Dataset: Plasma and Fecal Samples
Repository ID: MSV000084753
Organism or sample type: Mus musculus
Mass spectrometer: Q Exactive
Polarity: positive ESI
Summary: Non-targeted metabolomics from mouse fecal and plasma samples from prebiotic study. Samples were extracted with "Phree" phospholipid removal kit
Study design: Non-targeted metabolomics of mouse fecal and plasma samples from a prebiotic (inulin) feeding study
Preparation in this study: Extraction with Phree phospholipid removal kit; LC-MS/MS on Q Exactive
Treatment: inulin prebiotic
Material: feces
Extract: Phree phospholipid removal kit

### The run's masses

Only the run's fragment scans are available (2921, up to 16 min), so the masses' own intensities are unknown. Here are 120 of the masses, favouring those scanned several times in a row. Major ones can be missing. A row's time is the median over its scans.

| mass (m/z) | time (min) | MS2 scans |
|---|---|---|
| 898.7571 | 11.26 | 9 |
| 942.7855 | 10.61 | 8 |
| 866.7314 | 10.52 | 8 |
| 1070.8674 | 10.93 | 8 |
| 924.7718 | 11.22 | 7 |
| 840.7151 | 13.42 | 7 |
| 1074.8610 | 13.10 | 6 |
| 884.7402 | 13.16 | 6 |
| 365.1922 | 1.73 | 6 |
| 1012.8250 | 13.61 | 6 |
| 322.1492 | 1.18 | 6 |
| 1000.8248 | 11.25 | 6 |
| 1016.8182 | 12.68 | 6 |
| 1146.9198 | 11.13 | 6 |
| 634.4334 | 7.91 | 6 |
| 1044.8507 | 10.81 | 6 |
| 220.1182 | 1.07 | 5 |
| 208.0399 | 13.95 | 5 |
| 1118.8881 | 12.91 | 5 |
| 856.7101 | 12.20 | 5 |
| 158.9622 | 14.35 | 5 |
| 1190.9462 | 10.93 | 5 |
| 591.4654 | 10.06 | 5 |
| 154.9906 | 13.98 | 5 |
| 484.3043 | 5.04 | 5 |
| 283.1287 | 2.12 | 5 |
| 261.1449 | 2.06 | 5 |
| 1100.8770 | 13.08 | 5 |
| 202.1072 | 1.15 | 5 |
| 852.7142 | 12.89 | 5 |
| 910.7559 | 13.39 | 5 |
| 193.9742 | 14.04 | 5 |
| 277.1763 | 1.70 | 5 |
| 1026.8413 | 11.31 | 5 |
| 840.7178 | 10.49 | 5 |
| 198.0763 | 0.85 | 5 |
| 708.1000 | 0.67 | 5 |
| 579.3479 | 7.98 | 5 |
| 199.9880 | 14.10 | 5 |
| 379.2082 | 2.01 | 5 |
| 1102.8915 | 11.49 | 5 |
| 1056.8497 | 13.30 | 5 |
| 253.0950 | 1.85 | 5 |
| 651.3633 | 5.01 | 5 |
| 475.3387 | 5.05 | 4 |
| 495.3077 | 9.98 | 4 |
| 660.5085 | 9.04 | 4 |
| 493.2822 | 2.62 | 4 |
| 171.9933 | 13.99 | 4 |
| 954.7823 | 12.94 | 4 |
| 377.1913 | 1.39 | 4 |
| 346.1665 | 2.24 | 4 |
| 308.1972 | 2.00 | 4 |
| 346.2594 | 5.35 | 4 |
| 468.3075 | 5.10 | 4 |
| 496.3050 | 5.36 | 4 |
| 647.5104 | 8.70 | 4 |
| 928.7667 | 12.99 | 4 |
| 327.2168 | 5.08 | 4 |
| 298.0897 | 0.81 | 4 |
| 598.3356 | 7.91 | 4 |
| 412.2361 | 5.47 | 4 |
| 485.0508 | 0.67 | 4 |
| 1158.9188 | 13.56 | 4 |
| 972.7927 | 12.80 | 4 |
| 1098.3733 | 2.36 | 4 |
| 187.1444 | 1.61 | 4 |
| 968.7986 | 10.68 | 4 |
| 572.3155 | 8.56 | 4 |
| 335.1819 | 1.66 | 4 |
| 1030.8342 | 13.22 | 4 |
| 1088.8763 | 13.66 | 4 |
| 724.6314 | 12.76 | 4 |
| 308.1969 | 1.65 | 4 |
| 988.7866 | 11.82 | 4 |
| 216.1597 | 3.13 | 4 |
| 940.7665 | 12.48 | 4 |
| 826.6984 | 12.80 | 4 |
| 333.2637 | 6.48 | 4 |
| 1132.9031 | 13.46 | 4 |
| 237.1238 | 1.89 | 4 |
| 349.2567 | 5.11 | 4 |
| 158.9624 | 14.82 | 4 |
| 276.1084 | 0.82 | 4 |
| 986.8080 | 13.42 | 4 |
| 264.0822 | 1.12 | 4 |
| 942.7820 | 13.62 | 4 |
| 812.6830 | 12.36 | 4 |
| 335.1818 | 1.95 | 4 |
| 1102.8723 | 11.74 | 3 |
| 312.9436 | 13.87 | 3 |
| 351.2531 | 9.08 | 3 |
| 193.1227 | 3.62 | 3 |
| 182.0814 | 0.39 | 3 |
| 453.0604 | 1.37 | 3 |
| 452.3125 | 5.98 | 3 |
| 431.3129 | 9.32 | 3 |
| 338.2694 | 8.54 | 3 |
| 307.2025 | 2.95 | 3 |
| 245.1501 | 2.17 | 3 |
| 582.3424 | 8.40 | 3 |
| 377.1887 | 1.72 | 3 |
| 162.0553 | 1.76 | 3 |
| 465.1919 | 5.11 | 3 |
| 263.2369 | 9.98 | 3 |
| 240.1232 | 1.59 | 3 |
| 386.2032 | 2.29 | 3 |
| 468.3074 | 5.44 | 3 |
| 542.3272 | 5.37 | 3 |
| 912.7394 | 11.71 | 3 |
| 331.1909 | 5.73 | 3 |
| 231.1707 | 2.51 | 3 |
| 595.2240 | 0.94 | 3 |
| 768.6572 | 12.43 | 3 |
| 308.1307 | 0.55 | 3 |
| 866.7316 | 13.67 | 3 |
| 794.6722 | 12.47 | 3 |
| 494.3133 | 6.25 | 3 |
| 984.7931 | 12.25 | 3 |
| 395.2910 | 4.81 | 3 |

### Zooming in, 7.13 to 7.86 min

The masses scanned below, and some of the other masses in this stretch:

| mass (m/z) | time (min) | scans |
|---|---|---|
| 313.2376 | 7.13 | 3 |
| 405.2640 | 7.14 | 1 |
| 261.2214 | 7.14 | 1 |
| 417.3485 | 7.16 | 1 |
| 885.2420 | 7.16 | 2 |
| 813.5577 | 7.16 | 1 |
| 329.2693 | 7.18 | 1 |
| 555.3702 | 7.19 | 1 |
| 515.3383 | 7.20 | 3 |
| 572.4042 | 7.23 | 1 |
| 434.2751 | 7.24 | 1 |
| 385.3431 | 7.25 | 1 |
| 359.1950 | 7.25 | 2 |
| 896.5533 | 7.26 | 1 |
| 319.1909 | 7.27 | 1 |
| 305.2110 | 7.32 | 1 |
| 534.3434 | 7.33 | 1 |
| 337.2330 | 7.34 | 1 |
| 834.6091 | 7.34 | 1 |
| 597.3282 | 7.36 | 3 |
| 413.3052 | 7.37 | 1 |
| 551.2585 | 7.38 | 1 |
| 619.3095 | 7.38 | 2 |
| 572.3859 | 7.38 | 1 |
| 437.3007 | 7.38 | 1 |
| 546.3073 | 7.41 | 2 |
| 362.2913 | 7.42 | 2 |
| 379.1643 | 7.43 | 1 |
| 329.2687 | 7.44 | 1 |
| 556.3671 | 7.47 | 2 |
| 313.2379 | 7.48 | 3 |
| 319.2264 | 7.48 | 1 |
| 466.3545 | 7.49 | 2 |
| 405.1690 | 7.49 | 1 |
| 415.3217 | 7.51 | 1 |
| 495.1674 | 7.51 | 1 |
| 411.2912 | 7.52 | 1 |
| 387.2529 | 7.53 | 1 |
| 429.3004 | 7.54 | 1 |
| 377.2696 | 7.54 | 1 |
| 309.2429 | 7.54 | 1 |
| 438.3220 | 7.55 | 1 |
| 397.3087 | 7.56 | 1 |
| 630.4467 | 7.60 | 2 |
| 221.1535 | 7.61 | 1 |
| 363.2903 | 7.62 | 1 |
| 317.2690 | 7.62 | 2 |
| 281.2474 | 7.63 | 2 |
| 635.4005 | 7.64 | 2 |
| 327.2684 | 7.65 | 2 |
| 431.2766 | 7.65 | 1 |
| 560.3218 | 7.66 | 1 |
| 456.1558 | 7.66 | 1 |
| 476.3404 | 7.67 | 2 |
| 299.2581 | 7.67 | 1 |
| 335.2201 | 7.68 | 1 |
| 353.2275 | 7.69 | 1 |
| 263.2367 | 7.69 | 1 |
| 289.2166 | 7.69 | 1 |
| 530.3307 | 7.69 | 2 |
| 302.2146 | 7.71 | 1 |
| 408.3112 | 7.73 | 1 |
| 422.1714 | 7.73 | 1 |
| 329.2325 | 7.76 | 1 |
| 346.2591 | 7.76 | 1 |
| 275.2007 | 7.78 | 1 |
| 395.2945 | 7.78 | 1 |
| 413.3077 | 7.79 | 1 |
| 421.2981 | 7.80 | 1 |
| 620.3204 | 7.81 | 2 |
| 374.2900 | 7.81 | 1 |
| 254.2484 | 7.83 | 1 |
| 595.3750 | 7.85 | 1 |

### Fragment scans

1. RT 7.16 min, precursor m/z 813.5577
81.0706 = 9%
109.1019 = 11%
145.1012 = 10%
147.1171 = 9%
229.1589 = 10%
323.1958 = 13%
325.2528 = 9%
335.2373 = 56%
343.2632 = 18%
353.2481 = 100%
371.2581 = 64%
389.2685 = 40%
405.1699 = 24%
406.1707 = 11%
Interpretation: Low-mass fragments fit 147.1171 C11H15+, 145.1012 C11H13+, 109.1019 C8H13+, 81.0706 C6H9+.

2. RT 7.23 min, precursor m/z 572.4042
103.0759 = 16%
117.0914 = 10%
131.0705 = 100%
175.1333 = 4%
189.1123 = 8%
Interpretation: C27H58NO11+; most likely C27H54O11 as [M+NH4]+. No structure assigned. Likely class: Organooxygen compounds.
Peak assignments: 103.0759 C5H11O2+; 117.0914 C6H13O2+; 131.0705 C6H11O3+; 175.1333 C9H19O3+; 189.1123 C9H17O4+
Structure candidates for C27H54O11 [M+NH4]+, most likely first: CC(O)COC(C)COC(C)COC(C)COC(C)COC(C)COC(C)COC(C)COC(C)C(=O)O (in silico), p=21%; CC(O)COC(C)COC(C)COC(C)C(=O)OC(C)COC(C)COC(C)COC(C)COC(C)CO, p=6%; CC(O)COC(C)COC(C)COC(C)COC(C)COC(C)COC(C)COC(C)COCCC(=O)O, p=4%; none of these, p=69%

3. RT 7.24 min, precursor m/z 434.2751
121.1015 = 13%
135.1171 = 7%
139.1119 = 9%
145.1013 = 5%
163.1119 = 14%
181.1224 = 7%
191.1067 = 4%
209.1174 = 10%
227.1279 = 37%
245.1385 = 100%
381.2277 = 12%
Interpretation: C21H40NO8+; most likely C21H36O8 as [M+NH4]+. No structure assigned.
Peak assignments: 121.1015 C9H13+; 135.1171 C10H15+; 139.1119 C9H15O+; 145.1013 C11H13+; 163.1119 C11H15O+; 181.1224 C11H17O2+; 191.1067 C12H15O2+; 209.1174 C12H17O3+; 227.1279 C12H19O4+; 245.1385 C12H21O5+; 381.2277 C21H33O6+

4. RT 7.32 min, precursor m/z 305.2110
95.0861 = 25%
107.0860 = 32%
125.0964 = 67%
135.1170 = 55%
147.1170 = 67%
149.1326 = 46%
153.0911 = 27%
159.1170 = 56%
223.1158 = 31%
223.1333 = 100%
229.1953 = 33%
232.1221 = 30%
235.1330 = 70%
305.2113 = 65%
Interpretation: The ion is C19H29O3+.
Peak assignments: 95.0861 C7H11+; 107.0860 C8H11+; 125.0964 C8H13O+; 135.1170 C10H15+; 147.1170 C11H15+; 149.1326 C11H17+; 153.0911 C9H13O2+; 159.1170 C12H15+; 223.1333 C13H19O3+; 229.1953 C17H25+; 235.1330 C14H19O3+; 305.2113 C19H29O3+ precursor

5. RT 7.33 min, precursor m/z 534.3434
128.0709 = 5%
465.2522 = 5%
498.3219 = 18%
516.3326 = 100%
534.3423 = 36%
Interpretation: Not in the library, but it fragments like a known compound (COC(=O)CCC(C)C1CCC2C3CC(=O)C4CC(O)CCC4(C)C3CCC12C) offset by +129.0426 = +C5H7NO3. That gives C30H47NO7 ([M+H]+). The formula is firmer than the structure.
Peak assignments: 498.3219 C30H44NO5+; 516.3326 C30H46NO6+; 534.3423 C30H48NO7+ precursor

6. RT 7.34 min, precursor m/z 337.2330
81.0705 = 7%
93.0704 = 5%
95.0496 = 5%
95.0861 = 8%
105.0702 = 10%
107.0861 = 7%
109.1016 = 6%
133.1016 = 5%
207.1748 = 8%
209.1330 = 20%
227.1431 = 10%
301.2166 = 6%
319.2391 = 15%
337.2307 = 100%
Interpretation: Low-mass fragments fit 133.1016 C10H13+, 109.1016 C8H13+, 107.0861 C8H11+, 105.0702 C8H9+, 95.0861 C7H11+, 95.0496 C6H7O+, 93.0704 C7H9+, 81.0705 C6H9+.

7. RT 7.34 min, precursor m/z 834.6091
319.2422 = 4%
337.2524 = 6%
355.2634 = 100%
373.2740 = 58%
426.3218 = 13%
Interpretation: The ion is C48H84NO10+.
Peak assignments: 319.2422 C24H31+; 337.2524 C24H33O+; 355.2634 C24H35O2+; 373.2740 C24H37O3+; 426.3218 C24H44NO5+

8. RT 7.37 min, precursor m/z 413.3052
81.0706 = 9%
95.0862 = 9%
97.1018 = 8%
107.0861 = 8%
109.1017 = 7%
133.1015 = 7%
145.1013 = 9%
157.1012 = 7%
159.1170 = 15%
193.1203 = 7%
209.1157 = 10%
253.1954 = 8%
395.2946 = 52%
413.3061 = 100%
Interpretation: The ion is C27H41O3+. Likely class: Steroids and steroid derivatives.
Peak assignments: 81.0706 C6H9+; 95.0862 C7H11+; 97.1018 C7H13+; 107.0861 C8H11+; 109.1017 C8H13+; 133.1015 C10H13+; 145.1013 C11H13+; 157.1012 C12H13+; 159.1170 C12H15+; 253.1954 C19H25+; 395.2946 C27H39O2+; 413.3061 C27H41O3+ precursor

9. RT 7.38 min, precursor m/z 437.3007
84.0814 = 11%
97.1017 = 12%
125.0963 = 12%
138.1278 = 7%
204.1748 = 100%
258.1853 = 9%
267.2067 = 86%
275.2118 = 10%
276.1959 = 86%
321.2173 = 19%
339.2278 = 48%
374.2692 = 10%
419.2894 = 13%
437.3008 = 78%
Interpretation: Best ion formula, uncertain: C24H41N2O5+.
Peak assignments: 84.0814 C5H10N+; 97.1017 C7H13+; 125.0963 C8H13O+; 138.1278 C9H16N+; 204.1748 C14H22N+; 258.1853 C17H24NO+; 267.2067 C15H27N2O2+; 275.2118 C17H27N2O+; 276.1959 C17H26NO2+; 321.2173 C18H29N2O3+; 339.2278 C18H31N2O4+; 374.2692 C23H36NO3+; 419.2894 C24H39N2O4+; 437.3008 C24H41N2O5+ precursor

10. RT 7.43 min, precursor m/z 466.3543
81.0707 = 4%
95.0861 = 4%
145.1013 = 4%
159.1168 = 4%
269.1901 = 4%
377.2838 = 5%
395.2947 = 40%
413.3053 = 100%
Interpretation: The ion is C27H48NO5+. Likely class: Steroids and steroid derivatives.
Peak assignments: 81.0707 C6H9+; 95.0861 C7H11+; 145.1013 C11H13+; 159.1168 C12H15+; 377.2838 C27H37O+; 395.2947 C27H39O2+; 413.3053 C27H41O3+

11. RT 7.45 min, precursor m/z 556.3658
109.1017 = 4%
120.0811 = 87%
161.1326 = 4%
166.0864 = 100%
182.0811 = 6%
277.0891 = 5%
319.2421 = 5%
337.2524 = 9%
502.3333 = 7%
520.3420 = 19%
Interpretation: C33H50NO6+; most likely C33H49NO6 as [M+H]+. No structure assigned.
Peak assignments: 109.1017 C8H13+; 120.0811 C8H10N+; 161.1326 C12H17+; 166.0864 C9H12NO2+; 182.0811 C9H12NO3+; 319.2421 C24H31+; 337.2524 C24H33O+; 502.3333 C33H44NO3+; 520.3420 C33H46NO4+
Structure candidates for C33H49NO6 [M+H]+, most likely first: Tyr-HDCA, CC(CCC(=O)NC(Cc1ccc(O)cc1)C(=O)O)C1CCC2C3CC(O)C4CC(O)CCC4(C)C3CCC12C (in silico), p=18%; Tyr-DCA, CC(CCC(=O)NC(Cc1ccc(O)cc1)C(=O)O)C1CCC2C3CCC4CC(O)CCC4(C)C3CC(O)C12C, p=3%; none of these, p=79%

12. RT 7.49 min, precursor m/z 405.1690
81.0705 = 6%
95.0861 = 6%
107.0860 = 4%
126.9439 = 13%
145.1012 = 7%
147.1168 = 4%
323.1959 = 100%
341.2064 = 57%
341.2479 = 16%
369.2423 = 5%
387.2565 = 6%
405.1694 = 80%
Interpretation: Candidate ion formulas, none certain: C17H29N2O7S+ 0.11. Low-mass fragments fit 145.1012 C11H13+, 95.0861 C7H11+, 81.0705 C6H9+.

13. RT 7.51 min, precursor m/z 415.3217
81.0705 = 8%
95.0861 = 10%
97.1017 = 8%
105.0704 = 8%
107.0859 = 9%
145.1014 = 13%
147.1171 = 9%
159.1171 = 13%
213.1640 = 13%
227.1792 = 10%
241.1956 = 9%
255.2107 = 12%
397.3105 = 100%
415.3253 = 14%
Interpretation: trihydroxycholestanoic acid, C27H46O5, [M+H-2H2O]+, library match (level 2). SMILES CC(CCCC(C)C1CCC2C3C(O)CC4CC(O)CCC4(C)C3CC(O)C12C)C(=O)O. Belongs to Lipids and lipid-like molecules / Steroids and steroid derivatives.
Peak assignments: 95.0861 C7H11+; 105.0704 C8H9+; 107.0859 C8H11+; 145.1014 C11H13+; 147.1171 C11H15+; 159.1171 C12H15+; 213.1640 C16H21+; 227.1792 C17H23+; 241.1956 C18H25+; 255.2107 C19H27+; 397.3105 C27H41O2+; 415.3253 C27H43O3+ precursor

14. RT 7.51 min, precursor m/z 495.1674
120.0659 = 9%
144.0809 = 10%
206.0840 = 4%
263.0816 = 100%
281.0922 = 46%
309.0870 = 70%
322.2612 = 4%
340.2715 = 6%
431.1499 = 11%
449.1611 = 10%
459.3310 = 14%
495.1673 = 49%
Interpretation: C28H23N4O5+; most likely C28H22N4O5 as [M+H]+. No structure assigned.
Peak assignments: 120.0659 C4H10NO3+; 144.0809 C10H10N+; 263.0816 C16H11N2O2+; 281.0922 C16H13N2O3+; 309.0870 C17H13N2O4+; 431.1499 C27H19N4O2+; 449.1611 C27H21N4O3+; 495.1673 C28H23N4O5+ precursor
Structure candidates for C28H22N4O5 [M+H]+, most likely first: O=C(NC(Cc1c[nH]c2ccccc12)C(=O)O)c1cc2c([nH]c3ccccc32)c(-c2ccc(CO)o2)n1 (in silico), p=19%; none of these, p=81%

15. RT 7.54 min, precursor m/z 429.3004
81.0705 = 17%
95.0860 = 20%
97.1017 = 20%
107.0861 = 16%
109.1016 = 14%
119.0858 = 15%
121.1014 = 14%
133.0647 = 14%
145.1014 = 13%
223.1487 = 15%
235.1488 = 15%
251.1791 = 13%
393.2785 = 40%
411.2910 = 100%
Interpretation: The ion is C27H41O4+.
Peak assignments: 81.0705 C6H9+; 95.0860 C7H11+; 97.1017 C7H13+; 107.0861 C8H11+; 109.1016 C8H13+; 119.0858 C9H11+; 121.1014 C9H13+; 133.0647 C9H9O+; 145.1014 C11H13+; 223.1487 C17H19+; 235.1488 C18H19+; 251.1791 C19H23+; 393.2785 C27H37O2+; 411.2910 C27H39O3+

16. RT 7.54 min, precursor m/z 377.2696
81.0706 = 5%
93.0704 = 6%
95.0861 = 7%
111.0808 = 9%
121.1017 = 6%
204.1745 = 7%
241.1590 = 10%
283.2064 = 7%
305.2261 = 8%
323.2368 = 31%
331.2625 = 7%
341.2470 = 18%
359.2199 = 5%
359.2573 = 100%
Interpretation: The ion is C23H37O4+.
Peak assignments: 81.0706 C6H9+; 93.0704 C7H9+; 95.0861 C7H11+; 111.0808 C7H11O+; 121.1017 C9H13+; 283.2064 C20H27O+; 305.2261 C23H29+; 323.2368 C23H31O+; 331.2625 C22H35O2+; 341.2470 C23H33O2+; 359.2573 C23H35O3+

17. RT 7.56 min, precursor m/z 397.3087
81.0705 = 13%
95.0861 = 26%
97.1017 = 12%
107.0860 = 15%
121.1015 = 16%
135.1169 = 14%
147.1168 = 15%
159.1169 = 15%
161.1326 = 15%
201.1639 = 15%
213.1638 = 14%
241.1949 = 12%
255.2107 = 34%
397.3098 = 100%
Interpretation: The ion is C27H41O2+. Likely class: Steroids and steroid derivatives.
Peak assignments: 81.0705 C6H9+; 95.0861 C7H11+; 97.1017 C7H13+; 107.0860 C8H11+; 121.1015 C9H13+; 135.1169 C10H15+; 147.1168 C11H15+; 159.1169 C12H15+; 161.1326 C12H17+; 201.1639 C15H21+; 213.1638 C16H21+; 241.1949 C18H25+; 255.2107 C19H27+; 397.3098 C27H41O2+ precursor

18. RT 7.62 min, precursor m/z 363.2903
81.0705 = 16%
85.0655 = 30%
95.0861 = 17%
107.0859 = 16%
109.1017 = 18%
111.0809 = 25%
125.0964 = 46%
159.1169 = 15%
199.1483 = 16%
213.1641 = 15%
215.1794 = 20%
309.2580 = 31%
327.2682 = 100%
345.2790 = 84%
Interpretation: The ion is C23H39O3+. Likely class: Steroids and steroid derivatives.
Peak assignments: 81.0705 C6H9+; 85.0655 C5H9O+; 95.0861 C7H11+; 107.0859 C8H11+; 109.1017 C8H13+; 111.0809 C7H11O+; 125.0964 C8H13O+; 159.1169 C12H15+; 199.1483 C15H19+; 215.1794 C16H23+; 309.2580 C23H33+; 327.2682 C23H35O+; 345.2790 C23H37O2+

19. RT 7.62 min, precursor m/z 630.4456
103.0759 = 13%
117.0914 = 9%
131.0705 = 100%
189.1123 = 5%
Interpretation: C30H64NO12+; most likely C30H60O12 as [M+NH4]+. No structure assigned.
Peak assignments: 103.0759 C5H11O2+; 117.0914 C6H13O2+; 131.0705 C6H11O3+; 189.1123 C9H17O4+
Structure candidates for C30H60O12 [M+NH4]+, most likely first: CC(O)COC(C)COC(C)COC(C)COC(C)COC(C)COC(C)COC(C)COC(C)COC(C)C(=O)O (in silico), p=17%; CC(O)COC(C)COC(C)COC(C)COC(C)COC(C)COC(C)COC(C)COC(C)COCCC(=O)O, p=6%; none of these, p=77%

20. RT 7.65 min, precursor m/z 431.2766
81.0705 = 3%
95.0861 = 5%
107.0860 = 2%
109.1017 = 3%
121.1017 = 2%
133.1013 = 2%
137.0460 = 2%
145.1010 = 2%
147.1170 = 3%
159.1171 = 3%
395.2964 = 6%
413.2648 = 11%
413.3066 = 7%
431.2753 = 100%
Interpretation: Best ion formula, uncertain: C24H40NaO5+.
Peak assignments: 81.0705 C6H9+; 95.0861 C7H11+; 107.0860 C8H11+; 109.1017 C8H13+; 121.1017 C9H13+; 133.1013 C10H13+; 145.1010 C11H13+; 147.1170 C11H15+; 159.1171 C12H15+; 431.2753 C24H40NaO5+ precursor
Structure candidates for C24H40O5 [M+Na]+, most likely first: cholic acid, CC(CCC(=O)O)C1CCC2C3C(O)CC4CC(O)CCC4(C)C3CC(O)C12C, p=11%; 3alpha,11beta,12beta-Trihydroxy-5beta-cholan-24-oic Acid, CC(CCC(=O)O)C1CCC2C3CCC4CC(O)CCC4(C)C3C(O)C(O)C12C, p=6%; 1,3,12-Trihydroxycholan-24-oic acid, CC(CCC(=O)O)C1CCC2C3CCC4CC(O)CC(O)C4(C)C3CC(O)C12C, p=4%; CC(CCC(=O)O)C1(O)CCC2C3C(O)CC4CC(O)CCC4(C)C3CCC21C, p=3%; none of these, p=76%

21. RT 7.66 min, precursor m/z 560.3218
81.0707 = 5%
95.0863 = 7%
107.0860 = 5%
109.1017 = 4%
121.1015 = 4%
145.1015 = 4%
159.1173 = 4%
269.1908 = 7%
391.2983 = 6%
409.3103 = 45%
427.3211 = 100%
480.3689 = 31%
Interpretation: Best ion formula, uncertain: C28H50NO8S+.

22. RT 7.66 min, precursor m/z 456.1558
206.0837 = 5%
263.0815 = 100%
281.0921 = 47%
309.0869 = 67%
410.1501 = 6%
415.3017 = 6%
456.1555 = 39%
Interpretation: C26H22N3O5+; most likely C26H21N3O5 as [M+H]+. No structure assigned.
Peak assignments: 263.0815 C16H11N2O2+; 281.0921 C16H13N2O3+; 309.0869 C17H13N2O4+; 410.1501 C25H20N3O3+; 456.1555 C26H22N3O5+ precursor
Structure candidates for C26H21N3O5 [M+H]+, most likely first: O=C(NC(Cc1ccccc1)C(=O)O)c1cc2c([nH]c3ccccc32)c(-c2ccc(CO)o2)n1 (in silico), p=20%; none of these, p=80%

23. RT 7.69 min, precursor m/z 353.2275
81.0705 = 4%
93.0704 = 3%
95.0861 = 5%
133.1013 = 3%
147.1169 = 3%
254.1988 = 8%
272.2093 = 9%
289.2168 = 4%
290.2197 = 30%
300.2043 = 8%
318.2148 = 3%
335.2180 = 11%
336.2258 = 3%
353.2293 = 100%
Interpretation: Candidate ion formulas, none certain: C15H33N2O7+ 0.86. If right, neutral C15H32N2O7, [M+H]+. Under C15H33N2O7+: assigned ions: 335.2180 C15H31N2O6+, 147.1169 C11H15+, 133.1013 C10H13+, 95.0861 C7H11+, 93.0704 C7H9+, 81.0705 C6H9+. Precursor loses H2O to 335.2180.

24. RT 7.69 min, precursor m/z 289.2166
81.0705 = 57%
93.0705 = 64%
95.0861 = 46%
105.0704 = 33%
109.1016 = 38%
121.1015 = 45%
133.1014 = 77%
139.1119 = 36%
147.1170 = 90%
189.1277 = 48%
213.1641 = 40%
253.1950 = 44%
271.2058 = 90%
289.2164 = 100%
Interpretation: The ion is C19H29O2+.
Peak assignments: 81.0705 C6H9+; 93.0705 C7H9+; 95.0861 C7H11+; 105.0704 C8H9+; 109.1016 C8H13+; 121.1015 C9H13+; 133.1014 C10H13+; 139.1119 C9H15O+; 147.1170 C11H15+; 189.1277 C13H17O+; 213.1641 C16H21+; 253.1950 C19H25+; 271.2058 C19H27O+; 289.2164 C19H29O2+ precursor

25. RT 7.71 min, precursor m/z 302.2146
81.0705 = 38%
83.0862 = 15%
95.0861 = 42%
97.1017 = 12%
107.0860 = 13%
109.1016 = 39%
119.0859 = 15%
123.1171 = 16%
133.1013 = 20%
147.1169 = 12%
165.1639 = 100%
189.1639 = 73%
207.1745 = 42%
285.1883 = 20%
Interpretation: Best ion formula, uncertain: C16H32NO2S+.
Peak assignments: 81.0705 C6H9+; 83.0862 C6H11+; 95.0861 C7H11+; 97.1017 C7H13+; 107.0860 C8H11+; 109.1016 C8H13+; 119.0859 C9H11+; 123.1171 C9H15+; 133.1013 C10H13+; 147.1169 C11H15+; 165.1639 C12H21+; 189.1639 C14H21+; 207.1745 C14H23O+; 285.1883 C16H29O2S+

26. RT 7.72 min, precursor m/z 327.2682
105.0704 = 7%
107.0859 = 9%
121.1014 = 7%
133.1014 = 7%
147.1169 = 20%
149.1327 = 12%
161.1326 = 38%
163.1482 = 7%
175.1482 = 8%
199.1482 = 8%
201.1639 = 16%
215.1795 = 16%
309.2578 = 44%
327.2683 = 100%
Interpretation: The ion is C23H35O+. Likely class: Steroids and steroid derivatives.
Peak assignments: 105.0704 C8H9+; 107.0859 C8H11+; 121.1014 C9H13+; 133.1014 C10H13+; 147.1169 C11H15+; 149.1327 C11H17+; 161.1326 C12H17+; 163.1482 C12H19+; 175.1482 C13H19+; 199.1482 C15H19+; 201.1639 C15H21+; 215.1795 C16H23+; 309.2578 C23H33+; 327.2683 C23H35O+ precursor

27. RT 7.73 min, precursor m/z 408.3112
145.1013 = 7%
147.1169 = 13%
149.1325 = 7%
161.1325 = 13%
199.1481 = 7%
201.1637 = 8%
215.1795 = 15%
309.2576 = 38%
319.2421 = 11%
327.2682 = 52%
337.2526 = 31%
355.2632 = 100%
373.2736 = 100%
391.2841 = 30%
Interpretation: [M+NH4]+ of C24H38O4; best candidate, uncertain: 12-Ketolithocholic acid, CC(CCC(=O)O)C1CCC2C3CCC4CC(O)CCC4(C)C3CC(=O)C12C. Likely class: Steroids and steroid derivatives.
Peak assignments: 145.1013 C11H13+; 147.1169 C11H15+; 149.1325 C11H17+; 161.1325 C12H17+; 199.1481 C15H19+; 201.1637 C15H21+; 215.1795 C16H23+; 309.2576 C23H33+; 319.2421 C24H31+; 327.2682 C23H35O+; 337.2526 C24H33O+; 355.2632 C24H35O2+; 373.2736 C24H37O3+; 391.2841 C24H39O4+
Structure candidates for C24H38O4 [M+NH4]+, most likely first: 12-Ketolithocholic acid, CC(CCC(=O)O)C1CCC2C3CCC4CC(O)CCC4(C)C3CC(=O)C12C, p=56%; 7beta-Hydroxy-12-oxo-5beta-cholan-24-oic Acid, CC(CCC(=O)O)C1CCC2C3C(O)CC4CCCCC4(C)C3CC(=O)C12C, p=7%; 3a,7k-chenodeoxy-cholic-acid, CC(CCC(=O)O)C1CCC2C3C(=O)CC4CC(O)CCC4(C)C3CCC12C, p=6%; none of these, p=31%

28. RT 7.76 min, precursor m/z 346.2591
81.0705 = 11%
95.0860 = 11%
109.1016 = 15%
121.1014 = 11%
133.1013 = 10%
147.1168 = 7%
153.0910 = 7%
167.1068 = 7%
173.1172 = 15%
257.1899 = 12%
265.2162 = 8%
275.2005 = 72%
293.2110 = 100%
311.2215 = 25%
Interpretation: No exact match. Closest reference: alprostadil, CCCCCC(O)C=CC1C(O)CC(=O)C1CCCCCCC(=O)O ([M+NH4]+ 372.2744), shifted by -26.0157 (-C2H2). Ion C18H36NO5+, neutral C18H32O5. The formula is firmer than the structure.
Peak assignments: 81.0705 C6H9+; 95.0860 C7H11+; 109.1016 C8H13+; 121.1014 C9H13+; 133.1013 C10H13+; 147.1168 C11H15+; 257.1899 C18H25O+; 265.2162 C17H29O2+; 275.2005 C18H27O2+; 293.2110 C18H29O3+; 311.2215 C18H31O4+

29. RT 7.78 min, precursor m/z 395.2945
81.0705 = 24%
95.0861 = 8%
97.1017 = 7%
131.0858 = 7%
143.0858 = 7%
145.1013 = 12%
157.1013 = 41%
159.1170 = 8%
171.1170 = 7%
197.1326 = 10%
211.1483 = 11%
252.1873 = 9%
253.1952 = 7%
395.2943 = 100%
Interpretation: The ion is C27H39O2+. Likely class: Steroids and steroid derivatives.
Peak assignments: 81.0705 C6H9+; 95.0861 C7H11+; 97.1017 C7H13+; 131.0858 C10H11+; 143.0858 C11H11+; 145.1013 C11H13+; 157.1013 C12H13+; 159.1170 C12H15+; 171.1170 C13H15+; 197.1326 C15H17+; 211.1483 C16H19+; 252.1873 C19H24+•; 253.1952 C19H25+; 395.2943 C27H39O2+ precursor

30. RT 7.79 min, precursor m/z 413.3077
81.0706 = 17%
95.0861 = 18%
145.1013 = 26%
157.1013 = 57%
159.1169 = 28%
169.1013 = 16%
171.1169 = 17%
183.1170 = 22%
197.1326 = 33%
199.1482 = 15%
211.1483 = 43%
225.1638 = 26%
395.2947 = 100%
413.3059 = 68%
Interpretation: Low-mass fragments fit 171.1169 C13H15+, 169.1013 C13H13+, 159.1169 C12H15+, 157.1013 C12H13+, 145.1013 C11H13+, 95.0861 C7H11+, 81.0706 C6H9+.

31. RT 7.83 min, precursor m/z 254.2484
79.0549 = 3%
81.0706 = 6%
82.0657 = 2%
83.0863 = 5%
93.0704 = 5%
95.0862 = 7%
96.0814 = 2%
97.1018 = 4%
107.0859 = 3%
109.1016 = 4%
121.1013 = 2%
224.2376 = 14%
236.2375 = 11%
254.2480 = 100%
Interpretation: The ion is C16H32NO+.
Peak assignments: 79.0549 C6H7+; 81.0706 C6H9+; 82.0657 C5H8N+; 83.0863 C6H11+; 93.0704 C7H9+; 95.0862 C7H11+; 96.0814 C6H10N+; 97.1018 C7H13+; 107.0859 C8H11+; 109.1016 C8H13+; 121.1013 C9H13+; 224.2376 C15H30N+; 236.2375 C16H30N+; 254.2480 C16H32NO+ precursor

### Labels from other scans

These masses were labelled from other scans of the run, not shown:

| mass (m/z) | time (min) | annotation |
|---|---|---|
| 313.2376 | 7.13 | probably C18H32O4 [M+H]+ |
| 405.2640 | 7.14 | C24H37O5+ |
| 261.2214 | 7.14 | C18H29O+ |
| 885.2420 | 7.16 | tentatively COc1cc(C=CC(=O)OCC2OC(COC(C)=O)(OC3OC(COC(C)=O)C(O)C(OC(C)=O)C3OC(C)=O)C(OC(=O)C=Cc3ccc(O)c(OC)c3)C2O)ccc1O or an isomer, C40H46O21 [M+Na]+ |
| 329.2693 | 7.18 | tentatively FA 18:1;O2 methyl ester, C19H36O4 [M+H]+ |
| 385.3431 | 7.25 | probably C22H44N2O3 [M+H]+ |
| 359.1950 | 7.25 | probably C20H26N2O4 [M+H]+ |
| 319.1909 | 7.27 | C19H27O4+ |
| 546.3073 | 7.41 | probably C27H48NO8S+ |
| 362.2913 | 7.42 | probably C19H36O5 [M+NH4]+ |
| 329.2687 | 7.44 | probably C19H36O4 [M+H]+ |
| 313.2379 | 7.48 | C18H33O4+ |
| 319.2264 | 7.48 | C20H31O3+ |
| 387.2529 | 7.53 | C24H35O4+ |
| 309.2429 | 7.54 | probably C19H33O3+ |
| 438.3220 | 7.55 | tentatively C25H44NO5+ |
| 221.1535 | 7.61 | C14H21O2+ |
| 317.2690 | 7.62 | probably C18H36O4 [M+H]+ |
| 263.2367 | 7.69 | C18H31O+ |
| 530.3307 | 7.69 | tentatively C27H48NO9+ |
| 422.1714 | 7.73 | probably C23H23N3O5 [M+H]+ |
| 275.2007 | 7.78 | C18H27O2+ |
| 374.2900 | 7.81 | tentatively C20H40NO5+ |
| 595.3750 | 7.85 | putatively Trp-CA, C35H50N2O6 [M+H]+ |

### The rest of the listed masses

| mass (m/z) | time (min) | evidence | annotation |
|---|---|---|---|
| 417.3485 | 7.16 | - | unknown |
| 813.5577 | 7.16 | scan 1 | unknown |
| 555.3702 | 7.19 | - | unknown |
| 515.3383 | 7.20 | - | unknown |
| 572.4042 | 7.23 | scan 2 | probably C27H54O11 [M+NH4]+ |
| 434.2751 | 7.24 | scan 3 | probably C21H36O8 [M+NH4]+ |
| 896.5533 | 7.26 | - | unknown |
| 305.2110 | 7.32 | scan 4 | C19H29O3+ |
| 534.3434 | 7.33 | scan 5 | probably C30H47NO7 [M+H]+ |
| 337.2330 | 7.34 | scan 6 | unknown |
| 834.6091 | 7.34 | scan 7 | C48H84NO10+ |
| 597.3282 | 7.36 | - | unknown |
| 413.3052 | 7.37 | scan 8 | C27H41O3+ |
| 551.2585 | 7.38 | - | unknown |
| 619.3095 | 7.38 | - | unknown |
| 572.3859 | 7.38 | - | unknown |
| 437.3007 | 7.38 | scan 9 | tentatively C24H41N2O5+ |
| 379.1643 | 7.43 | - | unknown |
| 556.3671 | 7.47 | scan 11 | probably C33H49NO6 [M+H]+ |
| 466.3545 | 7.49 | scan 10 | C27H48NO5+ |
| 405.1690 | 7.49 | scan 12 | unknown |
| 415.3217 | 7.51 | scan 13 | putatively trihydroxycholestanoic acid, C27H46O5 [M+H-2H2O]+ |
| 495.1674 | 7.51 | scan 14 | probably C28H22N4O5 [M+H]+ |
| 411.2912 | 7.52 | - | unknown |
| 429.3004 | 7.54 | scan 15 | C27H41O4+ |
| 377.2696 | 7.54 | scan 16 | C23H37O4+ |
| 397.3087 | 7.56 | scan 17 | C27H41O2+ |
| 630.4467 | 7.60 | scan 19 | probably C30H60O12 [M+NH4]+ |
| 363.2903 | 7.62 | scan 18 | C23H39O3+ |
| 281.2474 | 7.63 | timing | probably [M+H-2H2O]+ of the molecule that gives 317.2690 (C18H36O4) |
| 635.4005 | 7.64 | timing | probably [M+Na]+ of the molecule that gives 630.4467 (C30H60O12) |
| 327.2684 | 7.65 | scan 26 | C23H35O+ |
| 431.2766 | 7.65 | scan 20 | tentatively C24H40NaO5+ |
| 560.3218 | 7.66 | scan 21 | tentatively C28H50NO8S+ |
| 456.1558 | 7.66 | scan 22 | probably C26H21N3O5 [M+H]+ |
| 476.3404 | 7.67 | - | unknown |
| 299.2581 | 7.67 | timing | probably [M+H-H2O]+ of the molecule that gives 317.2690 (C18H36O4) |
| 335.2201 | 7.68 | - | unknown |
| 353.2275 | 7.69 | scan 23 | unknown |
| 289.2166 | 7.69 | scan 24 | C19H29O2+ |
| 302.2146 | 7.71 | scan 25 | tentatively C16H32NO2S+ |
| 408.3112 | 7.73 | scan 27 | tentatively 12-Ketolithocholic acid, C24H38O4 [M+NH4]+ |
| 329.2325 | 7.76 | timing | probably [M+H]+ of the molecule that gives 346.2591 (C18H32O5) |
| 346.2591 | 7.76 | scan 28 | probably C18H32O5 [M+NH4]+ |
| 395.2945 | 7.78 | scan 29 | C27H39O2+ |
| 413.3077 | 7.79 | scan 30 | unknown |
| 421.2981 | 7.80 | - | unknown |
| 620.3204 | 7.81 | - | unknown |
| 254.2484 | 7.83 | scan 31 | C16H32NO+ |

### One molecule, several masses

- At 7.60 min, 2 masses probably come from one molecule, C30H60O12: 630.4467 [M+NH4]+ and 635.4005 [M+Na]+.
- At 7.62 min, 3 masses probably come from one molecule, C18H36O4: 317.2690 [M+H]+, 299.2581 [M+H-H2O]+ and 281.2474 [M+H-2H2O]+.
- At 7.76 min, 2 masses probably come from one molecule, C18H32O5: 346.2591 [M+NH4]+ and 329.2325 [M+H]+.